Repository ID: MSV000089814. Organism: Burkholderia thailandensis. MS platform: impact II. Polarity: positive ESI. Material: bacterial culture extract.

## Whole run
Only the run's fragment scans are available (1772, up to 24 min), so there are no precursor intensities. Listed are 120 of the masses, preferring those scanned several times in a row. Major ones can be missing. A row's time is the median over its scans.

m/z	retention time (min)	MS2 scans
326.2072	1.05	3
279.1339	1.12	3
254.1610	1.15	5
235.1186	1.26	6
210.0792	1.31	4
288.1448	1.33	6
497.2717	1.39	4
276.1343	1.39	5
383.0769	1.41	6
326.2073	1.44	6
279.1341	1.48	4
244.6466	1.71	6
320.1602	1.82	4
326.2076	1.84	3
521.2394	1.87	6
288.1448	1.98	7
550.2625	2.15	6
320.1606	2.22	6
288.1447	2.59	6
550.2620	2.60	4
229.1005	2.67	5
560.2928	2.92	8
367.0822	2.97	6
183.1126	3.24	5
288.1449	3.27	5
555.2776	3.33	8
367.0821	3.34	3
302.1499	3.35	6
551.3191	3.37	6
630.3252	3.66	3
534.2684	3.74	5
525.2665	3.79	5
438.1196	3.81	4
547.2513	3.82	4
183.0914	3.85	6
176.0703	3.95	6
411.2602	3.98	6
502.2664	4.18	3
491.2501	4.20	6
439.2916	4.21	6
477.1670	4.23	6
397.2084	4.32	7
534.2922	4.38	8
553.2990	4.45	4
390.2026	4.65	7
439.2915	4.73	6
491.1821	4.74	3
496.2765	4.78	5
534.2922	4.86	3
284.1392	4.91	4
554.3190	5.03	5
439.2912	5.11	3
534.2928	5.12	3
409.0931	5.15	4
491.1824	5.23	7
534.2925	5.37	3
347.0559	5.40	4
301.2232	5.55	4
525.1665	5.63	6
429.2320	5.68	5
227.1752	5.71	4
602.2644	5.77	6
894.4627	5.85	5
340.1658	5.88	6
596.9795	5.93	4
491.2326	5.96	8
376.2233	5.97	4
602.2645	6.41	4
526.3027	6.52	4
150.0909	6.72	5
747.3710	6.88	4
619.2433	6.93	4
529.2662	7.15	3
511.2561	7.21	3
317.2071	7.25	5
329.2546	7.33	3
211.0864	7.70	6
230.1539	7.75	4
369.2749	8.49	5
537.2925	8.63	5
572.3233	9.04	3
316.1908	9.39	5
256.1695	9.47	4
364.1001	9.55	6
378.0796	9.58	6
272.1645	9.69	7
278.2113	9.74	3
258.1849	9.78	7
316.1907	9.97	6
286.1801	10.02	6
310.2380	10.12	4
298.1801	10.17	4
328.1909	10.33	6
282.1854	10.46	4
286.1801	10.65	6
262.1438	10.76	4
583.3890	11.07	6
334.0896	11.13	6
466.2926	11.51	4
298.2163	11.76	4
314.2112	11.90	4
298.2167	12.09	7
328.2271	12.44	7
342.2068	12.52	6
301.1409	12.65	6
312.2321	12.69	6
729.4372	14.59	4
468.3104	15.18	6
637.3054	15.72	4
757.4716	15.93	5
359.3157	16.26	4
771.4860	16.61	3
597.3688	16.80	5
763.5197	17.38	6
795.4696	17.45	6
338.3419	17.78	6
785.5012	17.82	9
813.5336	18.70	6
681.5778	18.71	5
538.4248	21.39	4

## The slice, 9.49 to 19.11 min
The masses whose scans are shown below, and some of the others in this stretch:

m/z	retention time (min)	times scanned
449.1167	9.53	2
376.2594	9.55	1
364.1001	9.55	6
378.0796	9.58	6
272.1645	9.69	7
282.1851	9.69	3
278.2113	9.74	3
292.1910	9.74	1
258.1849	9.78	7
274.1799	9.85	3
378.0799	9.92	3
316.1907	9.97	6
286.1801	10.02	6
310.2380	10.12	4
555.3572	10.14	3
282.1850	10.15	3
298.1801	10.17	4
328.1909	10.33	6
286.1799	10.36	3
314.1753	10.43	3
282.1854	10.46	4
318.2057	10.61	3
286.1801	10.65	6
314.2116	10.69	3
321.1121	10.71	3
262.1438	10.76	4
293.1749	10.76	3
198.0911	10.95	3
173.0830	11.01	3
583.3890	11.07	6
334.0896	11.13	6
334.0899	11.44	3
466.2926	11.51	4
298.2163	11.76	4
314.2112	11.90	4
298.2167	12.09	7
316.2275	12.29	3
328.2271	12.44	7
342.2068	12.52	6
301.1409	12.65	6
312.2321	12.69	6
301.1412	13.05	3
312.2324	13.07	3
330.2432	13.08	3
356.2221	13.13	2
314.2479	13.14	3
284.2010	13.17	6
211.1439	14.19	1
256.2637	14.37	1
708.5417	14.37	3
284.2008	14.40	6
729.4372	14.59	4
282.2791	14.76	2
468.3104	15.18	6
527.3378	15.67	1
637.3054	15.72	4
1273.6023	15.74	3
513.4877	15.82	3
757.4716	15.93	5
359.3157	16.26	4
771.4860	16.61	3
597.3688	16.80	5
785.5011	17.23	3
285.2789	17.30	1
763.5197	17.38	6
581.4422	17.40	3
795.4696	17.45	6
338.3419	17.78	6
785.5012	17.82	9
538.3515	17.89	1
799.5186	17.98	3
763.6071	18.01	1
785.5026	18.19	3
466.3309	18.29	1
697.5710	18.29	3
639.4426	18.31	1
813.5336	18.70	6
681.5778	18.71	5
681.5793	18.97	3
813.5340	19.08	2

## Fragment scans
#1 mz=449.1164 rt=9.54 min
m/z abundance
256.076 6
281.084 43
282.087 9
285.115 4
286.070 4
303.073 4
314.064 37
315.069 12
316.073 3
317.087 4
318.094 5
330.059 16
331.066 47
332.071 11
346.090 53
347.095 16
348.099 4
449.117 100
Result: Best ion formula, uncertain: C24H21N2O5S+.
Annotated peaks:
- 286.070 C15H12NO5+
- 314.064 C20H12NOS+
- 318.094 C20H16NOS+
- 331.066 C20H13NO2S+•
- 346.090 C21H16NO2S+
- 449.117 precursor

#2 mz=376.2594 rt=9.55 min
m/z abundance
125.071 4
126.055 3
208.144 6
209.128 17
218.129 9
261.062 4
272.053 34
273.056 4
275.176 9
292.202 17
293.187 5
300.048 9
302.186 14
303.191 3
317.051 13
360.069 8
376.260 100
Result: Best ion formula, uncertain: C21H34N3O3+.

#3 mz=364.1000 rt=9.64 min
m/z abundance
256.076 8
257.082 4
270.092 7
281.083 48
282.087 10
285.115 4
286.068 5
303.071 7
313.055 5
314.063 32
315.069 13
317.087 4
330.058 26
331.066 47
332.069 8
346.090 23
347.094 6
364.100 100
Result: C21H18NO3S+; most likely C21H17NO3S as [M+H]+. No structure assigned.
Annotated peaks:
- 256.076 C18H10NO+
- 281.083 C20H11NO+•
- 286.068 C19H12NS+
- 303.071 C19H13NOS+•
- 314.063 C20H12NOS+
- 330.058 C20H12NO2S+
- 331.066 C20H13NO2S+•
- 346.090 C21H16NO2S+
- 364.100 precursor

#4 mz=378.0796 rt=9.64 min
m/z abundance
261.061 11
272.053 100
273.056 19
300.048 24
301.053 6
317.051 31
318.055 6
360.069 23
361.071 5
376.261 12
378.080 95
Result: Mass differences fit H2O to 360.069. Ranked ion formulas (unconfirmed): C21H16NO4S+, score 0.59. If C21H16NO4S+: fragment formulas: 360.069 C21H14NO3S+, 300.048 C19H10NOS+, 272.053 C18H10NS+. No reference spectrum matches.

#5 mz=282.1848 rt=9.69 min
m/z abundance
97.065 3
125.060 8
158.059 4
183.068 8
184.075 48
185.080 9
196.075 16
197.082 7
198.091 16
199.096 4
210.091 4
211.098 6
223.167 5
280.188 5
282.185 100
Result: Ranked ion formulas (unconfirmed): C19H24NO+, score 0.72. The first would be C19H23NO as [M+H]+. If C19H24NO+: assigned product ions: 210.091 C14H12NO+, 198.091 C13H12NO+, 196.075 C13H10NO+, 184.075 C12H10NO+, 158.059 C10H8NO+, 97.065 C6H9O+. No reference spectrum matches.

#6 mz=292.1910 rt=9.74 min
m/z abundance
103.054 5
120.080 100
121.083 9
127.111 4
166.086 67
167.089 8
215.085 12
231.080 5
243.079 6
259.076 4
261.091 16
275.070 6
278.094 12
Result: [M+H]+ of C17H25NO3; best candidate, uncertain: Phe-C8:0, CCCCCCCC(=O)NC(Cc1ccccc1)C(=O)O. Class: Carboxylic acids and derivatives.
Candidates for C17H25NO3 [M+H]+, with the chance of each:
- Phe-C8:0, CCCCCCCC(=O)NC(Cc1ccccc1)C(=O)O (0.68)
- something else (0.32)
Annotated peaks:
- 103.054 C8H7+
- 120.080 C8H10N+
- 127.111 C8H15O+
- 166.086 C9H12NO2+

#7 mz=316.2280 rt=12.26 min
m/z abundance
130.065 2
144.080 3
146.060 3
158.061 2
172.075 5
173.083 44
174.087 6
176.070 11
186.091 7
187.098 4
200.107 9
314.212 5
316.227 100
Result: C20H30NO2+; most likely C20H29NO2 as [M+H]+. No structure assigned.
Annotated peaks:
- 130.065 C9H8N+
- 144.080 C10H10N+
- 146.060 C9H8NO+
- 158.061 C10H8NO+
- 172.075 C11H10NO+
- 173.083 C11H11NO+•
- 176.070 C10H10NO2+
- 186.091 C12H12NO+
- 200.107 C13H14NO+
- 316.227 precursor

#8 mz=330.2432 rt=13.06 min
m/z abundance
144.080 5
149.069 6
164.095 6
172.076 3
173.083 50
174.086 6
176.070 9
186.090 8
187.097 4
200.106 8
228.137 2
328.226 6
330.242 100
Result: Best ion formula, uncertain: C21H32NO2+. Class: Quinolines and derivatives.
Candidates for C21H31NO2 [M+H]+, with the chance of each:
- 1-hydroxy-3-methyl-2-undecylquinolin-4-one, CCCCCCCCCCCc1c(C)c(=O)c2ccccc2n1O (0.33)
- 1-hydroxy-2-methyl-3-undecylquinolin-4-one, CCCCCCCCCCCc1c(C)n(O)c2ccccc2c1=O (0.07)
- 2-dodecyl-1-hydroxyquinolin-4-one, CCCCCCCCCCCCc1cc(=O)c2ccccc2n1O (0.05)
- something else (0.55)
Annotated peaks:
- 144.080 C10H10N+
- 172.076 C11H10NO+
- 173.083 C11H11NO+•
- 176.070 C10H10NO2+
- 186.090 C12H12NO+
- 200.106 C13H14NO+
- 228.137 C15H18NO+
- 330.242 precursor

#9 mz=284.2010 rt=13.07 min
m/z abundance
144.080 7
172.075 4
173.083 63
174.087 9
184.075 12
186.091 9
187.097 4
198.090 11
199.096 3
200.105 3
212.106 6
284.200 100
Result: [M+H]+ of C19H25NO; best candidate, uncertain: 3-methyl-2-[(E)-non-2-enyl]-1H-quinolin-4-one, CCCCCCC=CCc1[nH]c2ccccc2c(=O)c1C. Class: Quinolines and derivatives.
Candidates for C19H25NO [M+H]+, with the chance of each:
- 3-methyl-2-[(E)-non-2-enyl]-1H-quinolin-4-one, CCCCCCC=CCc1[nH]c2ccccc2c(=O)c1C (0.62)
- 2-methyl-3-[(Z)-non-2-enyl]-1H-quinolin-4-one, CCCCCCC=CCc1c(C)[nH]c2ccccc2c1=O (0.06)
- something else (0.32)
Annotated peaks:
- 144.080 C10H10N+
- 172.075 C11H10NO+
- 173.083 C11H11NO+•
- 184.075 C12H10NO+
- 186.091 C12H12NO+
- 198.090 C13H12NO+
- 212.106 C14H14NO+
- 284.200 precursor

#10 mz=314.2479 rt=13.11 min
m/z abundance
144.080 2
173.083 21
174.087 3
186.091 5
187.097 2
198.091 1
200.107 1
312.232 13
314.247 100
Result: Likely 3-methyl-2-undecyl-1H-quinolin-4-one, CCCCCCCCCCCc1[nH]c2ccccc2c(=O)c1C or a close isomer (C21H31NO, [M+H]+). Class: Quinolines and derivatives.
Annotated peaks:
- 144.080 C10H10N+
- 173.083 C11H11NO+•
- 186.091 C12H12NO+
- 200.107 C13H14NO+
- 314.247 precursor

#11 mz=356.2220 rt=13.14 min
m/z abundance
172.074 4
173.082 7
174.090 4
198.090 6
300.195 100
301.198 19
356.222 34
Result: Best ion formula, uncertain: C22H30NO3+. Class: Quinolines and derivatives.
Annotated peaks:
- 172.074 C11H10NO+
- 174.090 C11H12NO+
- 198.090 C13H12NO+
- 300.195 C19H26NO2+
- 356.222 precursor

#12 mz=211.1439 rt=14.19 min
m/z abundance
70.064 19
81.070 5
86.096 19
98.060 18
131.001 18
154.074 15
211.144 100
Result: [M+H]+ of C11H18N2O2; a weak lead is Cyclo(proline-leucine), CC(C)CC1NC(=O)C2CCCN2C1=O or something close to it. Class: Carboxylic acids and derivatives.
Annotated peaks:
- 70.064 C4H8N+
- 81.070 C6H9+
- 86.096 C5H12N+
- 98.060 C5H8NO+
- 154.074 C7H10N2O2+•
- 211.144 precursor

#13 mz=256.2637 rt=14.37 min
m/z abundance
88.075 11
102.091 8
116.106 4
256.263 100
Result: Likely Palmitamide, CCCCCCCCCCCCCCCC(N)=O or a close isomer (C16H33NO, [M+H]+). Class: Fatty Acyls.
Annotated peaks:
- 88.075 C4H10NO+
- 102.091 C5H12NO+
- 116.106 C6H14NO+
- 256.263 precursor

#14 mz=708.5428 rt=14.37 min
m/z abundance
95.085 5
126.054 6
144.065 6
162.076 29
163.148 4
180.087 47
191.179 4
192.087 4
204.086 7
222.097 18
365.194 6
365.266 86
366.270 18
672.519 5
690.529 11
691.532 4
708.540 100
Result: Ion formula C41H74NO8+; adduct and structure open. Class: Prenol lipids.
Annotated peaks:
- 95.085 C7H11+
- 126.054 C6H8NO2+
- 144.065 C6H10NO3+
- 162.076 C6H12NO4+
- 163.148 C12H19+
- 180.087 C6H14NO5+
- 191.179 C14H23+
- 192.087 C7H14NO5+
- 204.086 C8H14NO5+
- 222.097 C8H16NO6+
- 365.194 C20H29O6+
- 672.519 C41H70NO6+
- 690.529 C41H72NO7+
- 708.540 precursor

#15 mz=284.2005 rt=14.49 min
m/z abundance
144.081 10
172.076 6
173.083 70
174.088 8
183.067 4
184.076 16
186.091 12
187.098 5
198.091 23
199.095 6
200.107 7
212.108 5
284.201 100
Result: [M+H]+ of C19H25NO; best candidate, uncertain: 3-methyl-2-[(E)-non-2-enyl]-1H-quinolin-4-one, CCCCCCC=CCc1[nH]c2ccccc2c(=O)c1C. Class: Quinolines and derivatives.
Candidates for C19H25NO [M+H]+, with the chance of each:
- 3-methyl-2-[(E)-non-2-enyl]-1H-quinolin-4-one, CCCCCCC=CCc1[nH]c2ccccc2c(=O)c1C (0.62)
- 2-methyl-3-[(Z)-non-2-enyl]-1H-quinolin-4-one, CCCCCCC=CCc1c(C)[nH]c2ccccc2c1=O (0.06)
- something else (0.32)
Annotated peaks:
- 144.081 C10H10N+
- 172.076 C11H10NO+
- 173.083 C11H11NO+•
- 184.076 C12H10NO+
- 186.091 C12H12NO+
- 198.091 C13H12NO+
- 200.107 C13H14NO+
- 284.201 precursor

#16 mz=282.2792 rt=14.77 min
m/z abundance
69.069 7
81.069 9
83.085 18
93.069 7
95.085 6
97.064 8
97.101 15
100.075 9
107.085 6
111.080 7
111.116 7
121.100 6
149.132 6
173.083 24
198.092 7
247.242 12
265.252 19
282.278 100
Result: Ion formula C18H36NO+; adduct and structure open.
Annotated peaks:
- 69.069 C5H9+
- 81.069 C6H9+
- 83.085 C6H11+
- 93.069 C7H9+
- 95.085 C7H11+
- 97.064 C6H9O+
- 97.101 C7H13+
- 100.075 C5H10NO+
- 107.085 C8H11+
- 111.080 C7H11O+
- 111.116 C8H15+
- 121.100 C9H13+
- 149.132 C11H17+
- 247.242 C18H31+
- 265.252 C18H33O+
- 282.278 precursor

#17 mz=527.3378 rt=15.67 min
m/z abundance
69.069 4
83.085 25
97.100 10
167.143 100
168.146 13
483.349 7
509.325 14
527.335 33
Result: C32H47O6+; most likely C32H46O6 as [M+H]+. No structure assigned.
Annotated peaks:
- 69.069 C5H9+
- 83.085 C6H11+
- 97.100 C7H13+
- 167.143 C11H19O+
- 509.325 C32H45O5+
- 527.335 precursor

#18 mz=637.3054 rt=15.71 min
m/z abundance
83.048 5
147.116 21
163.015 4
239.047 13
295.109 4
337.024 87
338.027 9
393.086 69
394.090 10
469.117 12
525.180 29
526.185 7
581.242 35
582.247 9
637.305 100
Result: Best ion formula, uncertain: C33H51O8P2+.
Candidates for C33H50O8P2 [M+H]+, with the chance of each:
- CC(C)(C)c1ccc(OP2(=O)OCC3(CO2)COP(=O)(Oc2ccc(C(C)(C)C)cc2C(C)(C)C)OC3)c(C(C)(C)C)c1 (0.47)
- something else (0.53)
Annotated peaks:
- 83.048 C5H7O+
- 147.116 C11H15+
- 163.015 C5H8O4P+
- 239.047 C11H12O4P+
- 295.109 C15H20O4P+
- 337.024 C11H15O8P2+
- 393.086 C15H23O8P2+
- 469.117 C21H27O8P2+
- 525.180 C25H35O8P2+
- 581.242 C29H43O8P2+
- 637.305 precursor

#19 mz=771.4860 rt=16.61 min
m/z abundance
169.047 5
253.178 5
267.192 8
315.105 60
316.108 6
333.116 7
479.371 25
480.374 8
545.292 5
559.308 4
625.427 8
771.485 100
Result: C39H72NaO13+; most likely C39H72O13 as [M+Na]+. No structure assigned.
Candidates for C39H72O13 [M+Na]+, with the chance of each:
- CCCCCCCCCCCC(CC(=O)OC(CCCCCCCCCC)CC(=O)O)OC1OC(C)C(O)C(O)C1OC1OC(C)C(O)C(O)C1O (in silico) (0.13)
- CCCCCCCCCCCC(CC(=O)O)OC(=O)CC(CCCCCCCCCC)OC1OC(C)C(O)C(O)C1OC1OC(C)C(O)C(O)C1O (in silico) (0.04)
- something else (0.83)
Annotated peaks:
- 169.047 C6H10NaO4+
- 253.178 C13H26NaO3+
- 267.192 C14H28NaO3+
- 315.105 C12H20NaO8+
- 333.116 C12H22NaO9+
- 625.427 C33H62NaO9+
- 771.485 precursor

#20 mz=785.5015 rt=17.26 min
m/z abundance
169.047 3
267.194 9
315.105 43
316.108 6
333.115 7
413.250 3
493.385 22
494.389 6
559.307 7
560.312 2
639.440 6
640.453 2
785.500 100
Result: Likely CCCCCCCCCCCC(CC(=O)O)OC(=O)CC(CCCCCCCCCCC)OC1OC(C)C(O)C(O)C1OC1OC(C)C(O)C(O)C1O or a close isomer (C40H74O13, [M+Na]+). Class: Fatty Acyls.
Annotated peaks:
- 169.047 C6H10NaO4+
- 267.194 C16H27O3+
- 315.105 C12H20NaO8+
- 333.115 C12H22NaO9+
- 413.250 C20H38NaO7+
- 493.385 C28H54NaO5+
- 559.307 C26H48NaO11+
- 785.500 precursor

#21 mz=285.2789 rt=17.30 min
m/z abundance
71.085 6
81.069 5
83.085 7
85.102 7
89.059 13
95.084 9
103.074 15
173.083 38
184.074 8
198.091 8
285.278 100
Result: Best ion formula, uncertain: C18H37O2+.

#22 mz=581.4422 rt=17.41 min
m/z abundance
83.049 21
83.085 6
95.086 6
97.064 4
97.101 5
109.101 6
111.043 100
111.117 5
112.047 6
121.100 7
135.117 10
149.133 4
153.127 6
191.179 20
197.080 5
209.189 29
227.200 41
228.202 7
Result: Ranked ion formulas (unconfirmed): C34H61O7+, score 0.51. The first would be C34H60O7 as [M+H]+. If C34H61O7+: assigned ions: 227.200 C14H27O2+, 209.189 C14H25O+, 197.080 C10H13O4+, 191.179 C14H23+, 153.127 C10H17O+, 149.133 C11H17+, 135.117 C10H15+, 121.100 C9H13+, 111.117 C8H15+, 111.043 C6H7O2+, 109.101 C8H13+, 97.101 C7H13+, 97.064 C6H9O+, 95.086 C7H11+, 83.085 C6H11+, 83.049 C5H7O+. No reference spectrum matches.

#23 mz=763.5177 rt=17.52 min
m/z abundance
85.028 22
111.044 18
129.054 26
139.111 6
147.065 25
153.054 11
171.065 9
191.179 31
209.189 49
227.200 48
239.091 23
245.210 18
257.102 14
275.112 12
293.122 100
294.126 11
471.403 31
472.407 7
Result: [M+H]+ of C40H74O13; a weak lead is CCCCCCCCCCCC(CC(=O)O)OC(=O)CC(CCCCCCCCCCC)OC1OC(C)C(O)C(O)C1OC1OC(C)C(O)C(O)C1O or something close to it. Class: Fatty Acyls.
Annotated peaks:
- 85.028 C4H5O2+
- 111.044 C6H7O2+
- 129.054 C6H9O3+
- 139.111 C9H15O+
- 147.065 C6H11O4+
- 153.054 C8H9O3+
- 171.065 C8H11O4+
- 191.179 C14H23+
- 209.189 C14H25O+
- 227.200 C14H27O2+
- 239.091 C12H15O5+
- 245.210 C14H29O3+
- 257.102 C12H17O6+
- 275.112 C12H19O7+
- 293.122 C12H21O8+
- 471.403 C28H55O5+

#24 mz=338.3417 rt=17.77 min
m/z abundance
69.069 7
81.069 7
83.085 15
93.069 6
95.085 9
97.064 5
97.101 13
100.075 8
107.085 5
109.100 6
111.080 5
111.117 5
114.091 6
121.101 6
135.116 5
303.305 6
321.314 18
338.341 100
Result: C22H44NO+; most likely C22H43NO as [M+H]+. No structure assigned. Class: Fatty Acyls.
Annotated peaks:
- 69.069 C5H9+
- 81.069 C6H9+
- 83.085 C6H11+
- 93.069 C7H9+
- 95.085 C7H11+
- 97.064 C6H9O+
- 97.101 C7H13+
- 100.075 C5H10NO+
- 107.085 C8H11+
- 109.100 C8H13+
- 111.080 C7H11O+
- 111.117 C8H15+
- 114.091 C6H12NO+
- 121.101 C9H13+
- 135.116 C10H15+
- 303.305 C22H39+
- 321.314 C22H41O+
- 338.341 precursor

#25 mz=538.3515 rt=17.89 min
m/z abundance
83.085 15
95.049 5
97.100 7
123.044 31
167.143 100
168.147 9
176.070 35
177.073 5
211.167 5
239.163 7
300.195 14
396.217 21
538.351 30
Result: Small ions: 167.143 C11H19O+, 123.044 C7H7O2+, 95.049 C6H7O+, 83.085 C6H11+. Ranked ion formulas (unconfirmed): C33H48NO5+, score 0.30. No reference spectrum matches.

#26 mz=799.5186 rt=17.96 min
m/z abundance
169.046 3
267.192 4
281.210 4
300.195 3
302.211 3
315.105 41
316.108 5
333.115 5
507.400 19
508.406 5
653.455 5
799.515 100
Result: C41H76NaO13+; most likely C41H76O13 as [M+Na]+. No structure assigned.
Annotated peaks:
- 169.046 C6H10NaO4+
- 267.192 C14H28NaO3+
- 281.210 C17H29O3+
- 315.105 C12H20NaO8+
- 333.115 C12H22NaO9+
- 507.400 C29H56NaO5+
- 799.515 precursor

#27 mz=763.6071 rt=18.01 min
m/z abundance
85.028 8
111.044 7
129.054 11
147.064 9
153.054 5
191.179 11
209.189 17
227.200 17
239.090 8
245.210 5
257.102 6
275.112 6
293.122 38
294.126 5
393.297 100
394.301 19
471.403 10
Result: Small ions: 129.054 C6H9O3+, 111.044 C6H7O2+, 85.028 C4H5O2+. No formula scored well. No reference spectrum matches.

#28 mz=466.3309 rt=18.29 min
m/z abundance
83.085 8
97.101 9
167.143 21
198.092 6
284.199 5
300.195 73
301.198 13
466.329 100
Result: Best ion formula, uncertain: C30H44NO3+.
Annotated peaks:
- 83.085 C6H11+
- 97.101 C7H13+
- 167.143 C11H19O+
- 284.199 C19H26NO+
- 300.195 C19H26NO2+
- 466.329 precursor

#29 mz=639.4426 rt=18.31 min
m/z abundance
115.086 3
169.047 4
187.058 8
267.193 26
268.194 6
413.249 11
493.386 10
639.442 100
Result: [M+Na]+ of C34H64O9; a weak lead is CCCCCCCCCCCC(CC(=O)O)OC(=O)CC(CCCCCCCCCCC)OC1OC(C)C(O)C(O)C1O or something close to it. Class: Fatty Acyls.
Annotated peaks:
- 169.047 C6H10NaO4+
- 187.058 C6H12NaO5+
- 267.193 C14H28NaO3+
- 413.249 C20H38NaO7+
- 493.386 C28H54NaO5+
- 639.442 precursor

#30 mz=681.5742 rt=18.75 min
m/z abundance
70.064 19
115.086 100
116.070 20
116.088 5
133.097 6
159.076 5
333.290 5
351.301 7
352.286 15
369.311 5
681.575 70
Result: [M+H]+ of C40H76N2O6; a weak lead is CCCCCCCCCCCCCC(CC(=O)NC(CCCN)C(=O)O)OC(=O)CC(O)CCCCCCCC1CC1CCCCCC or something close to it. Class: Carboxylic acids and derivatives.
Annotated peaks:
- 70.064 C4H8N+
- 115.086 C5H11N2O+
- 116.070 C5H10NO2+
- 133.097 C5H13N2O2+
- 159.076 C6H11N2O3+
- 333.290 C21H37N2O+
- 351.301 C21H39N2O2+
- 352.286 C24H36N2+•
- 369.311 C21H41N2O3+
- 681.575 precursor

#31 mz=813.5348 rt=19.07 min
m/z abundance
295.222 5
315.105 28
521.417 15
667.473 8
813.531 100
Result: Best ion formula, uncertain: C42H78NaO13+.
Annotated peaks:
- 315.105 C12H20NaO8+
- 667.473 C36H68NaO9+
- 813.531 precursor

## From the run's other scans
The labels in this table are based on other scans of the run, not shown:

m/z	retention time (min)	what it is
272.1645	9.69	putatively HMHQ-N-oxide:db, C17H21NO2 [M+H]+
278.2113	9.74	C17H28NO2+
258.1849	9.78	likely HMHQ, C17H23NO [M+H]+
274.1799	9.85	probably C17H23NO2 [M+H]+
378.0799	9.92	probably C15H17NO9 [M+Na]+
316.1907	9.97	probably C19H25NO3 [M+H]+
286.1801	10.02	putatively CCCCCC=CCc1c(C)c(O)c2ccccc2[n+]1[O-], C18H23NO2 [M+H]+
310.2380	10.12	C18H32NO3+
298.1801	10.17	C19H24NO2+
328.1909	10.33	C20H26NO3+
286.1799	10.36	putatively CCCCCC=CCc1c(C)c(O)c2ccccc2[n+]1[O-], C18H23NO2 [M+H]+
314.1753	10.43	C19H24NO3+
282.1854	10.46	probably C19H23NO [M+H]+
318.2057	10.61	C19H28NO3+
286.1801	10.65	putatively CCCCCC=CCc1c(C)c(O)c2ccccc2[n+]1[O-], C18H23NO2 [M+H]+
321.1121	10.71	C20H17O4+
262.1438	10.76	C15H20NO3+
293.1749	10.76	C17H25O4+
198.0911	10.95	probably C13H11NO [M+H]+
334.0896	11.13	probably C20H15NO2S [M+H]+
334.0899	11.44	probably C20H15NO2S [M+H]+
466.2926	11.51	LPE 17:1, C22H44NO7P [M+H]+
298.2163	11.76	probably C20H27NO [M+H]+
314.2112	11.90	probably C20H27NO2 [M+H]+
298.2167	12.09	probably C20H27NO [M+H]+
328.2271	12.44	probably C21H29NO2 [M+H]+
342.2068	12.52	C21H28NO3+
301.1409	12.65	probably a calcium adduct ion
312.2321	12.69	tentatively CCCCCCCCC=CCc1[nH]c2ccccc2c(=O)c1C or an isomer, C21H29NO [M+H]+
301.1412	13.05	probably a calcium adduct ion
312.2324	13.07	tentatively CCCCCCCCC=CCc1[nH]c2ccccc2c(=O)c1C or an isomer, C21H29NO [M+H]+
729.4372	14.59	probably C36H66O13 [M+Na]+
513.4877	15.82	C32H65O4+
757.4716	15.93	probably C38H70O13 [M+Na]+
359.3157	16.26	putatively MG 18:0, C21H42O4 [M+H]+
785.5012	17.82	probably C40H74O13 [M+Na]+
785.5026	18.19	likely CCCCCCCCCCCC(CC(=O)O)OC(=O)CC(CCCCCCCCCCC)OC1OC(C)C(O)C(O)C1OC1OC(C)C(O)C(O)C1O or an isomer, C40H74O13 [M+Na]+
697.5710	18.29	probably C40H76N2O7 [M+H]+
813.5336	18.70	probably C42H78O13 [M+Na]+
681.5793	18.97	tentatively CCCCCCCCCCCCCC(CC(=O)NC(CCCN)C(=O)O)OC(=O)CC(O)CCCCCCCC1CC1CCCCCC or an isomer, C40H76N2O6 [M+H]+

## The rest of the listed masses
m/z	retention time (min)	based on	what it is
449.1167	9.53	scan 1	tentatively C24H21N2O5S+
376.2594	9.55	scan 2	tentatively C21H34N3O3+
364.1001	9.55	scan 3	probably C21H17NO3S [M+H]+
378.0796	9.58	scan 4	unassigned
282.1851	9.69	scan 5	unassigned
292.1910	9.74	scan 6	tentatively Phe-C8:0, C17H25NO3 [M+H]+
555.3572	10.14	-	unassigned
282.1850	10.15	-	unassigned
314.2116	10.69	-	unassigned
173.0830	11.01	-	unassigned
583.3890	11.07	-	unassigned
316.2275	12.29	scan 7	probably C20H29NO2 [M+H]+
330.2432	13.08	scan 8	tentatively C21H32NO2+
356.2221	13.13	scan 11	tentatively C22H30NO3+
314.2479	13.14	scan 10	likely 3-methyl-2-undecyl-1H-quinolin-4-one or an isomer, C21H31NO [M+H]+
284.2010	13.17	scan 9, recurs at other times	tentatively 3-methyl-2-[(E)-non-2-enyl]-1H-quinolin-4-one, C19H25NO [M+H]+ (perhaps background, or a peak's tail)
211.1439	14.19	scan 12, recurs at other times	tentatively Cyclo(proline-leucine) or an isomer, C11H18N2O2 [M+H]+ (perhaps background, or a peak's tail)
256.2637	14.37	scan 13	likely Palmitamide or an isomer, C16H33NO [M+H]+, usually a lab contaminant
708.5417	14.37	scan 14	C41H74NO8+
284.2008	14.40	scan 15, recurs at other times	tentatively 3-methyl-2-[(E)-non-2-enyl]-1H-quinolin-4-one, C19H25NO [M+H]+ (perhaps background, or a peak's tail)
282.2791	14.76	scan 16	C18H36NO+
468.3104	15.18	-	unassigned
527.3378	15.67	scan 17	probably C32H46O6 [M+H]+
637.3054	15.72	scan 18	tentatively C33H51O8P2+
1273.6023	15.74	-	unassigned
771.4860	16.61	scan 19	probably C39H72O13 [M+Na]+
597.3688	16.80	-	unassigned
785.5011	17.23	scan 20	likely CCCCCCCCCCCC(CC(=O)O)OC(=O)CC(CCCCCCCCCCC)OC1OC(C)C(O)C(O)C1OC1OC(C)C(O)C(O)C1O or an isomer, C40H74O13 [M+Na]+
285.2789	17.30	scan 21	tentatively C18H37O2+
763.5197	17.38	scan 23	tentatively CCCCCCCCCCCC(CC(=O)O)OC(=O)CC(CCCCCCCCCCC)OC1OC(C)C(O)C(O)C1OC1OC(C)C(O)C(O)C1O or an isomer, C40H74O13 [M+H]+
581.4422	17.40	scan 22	unassigned
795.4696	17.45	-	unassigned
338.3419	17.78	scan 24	probably C22H43NO [M+H]+
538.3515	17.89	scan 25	unassigned
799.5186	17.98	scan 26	probably C41H76O13 [M+Na]+
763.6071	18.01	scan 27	unassigned
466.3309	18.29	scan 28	tentatively C30H44NO3+
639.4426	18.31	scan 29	tentatively CCCCCCCCCCCC(CC(=O)O)OC(=O)CC(CCCCCCCCCCC)OC1OC(C)C(O)C(O)C1O or an isomer, C34H64O9 [M+Na]+
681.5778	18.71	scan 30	tentatively CCCCCCCCCCCCCC(CC(=O)NC(CCCN)C(=O)O)OC(=O)CC(O)CCCCCCCC1CC1CCCCCC or an isomer, C40H76N2O6 [M+H]+
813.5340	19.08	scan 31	tentatively C42H78NaO13+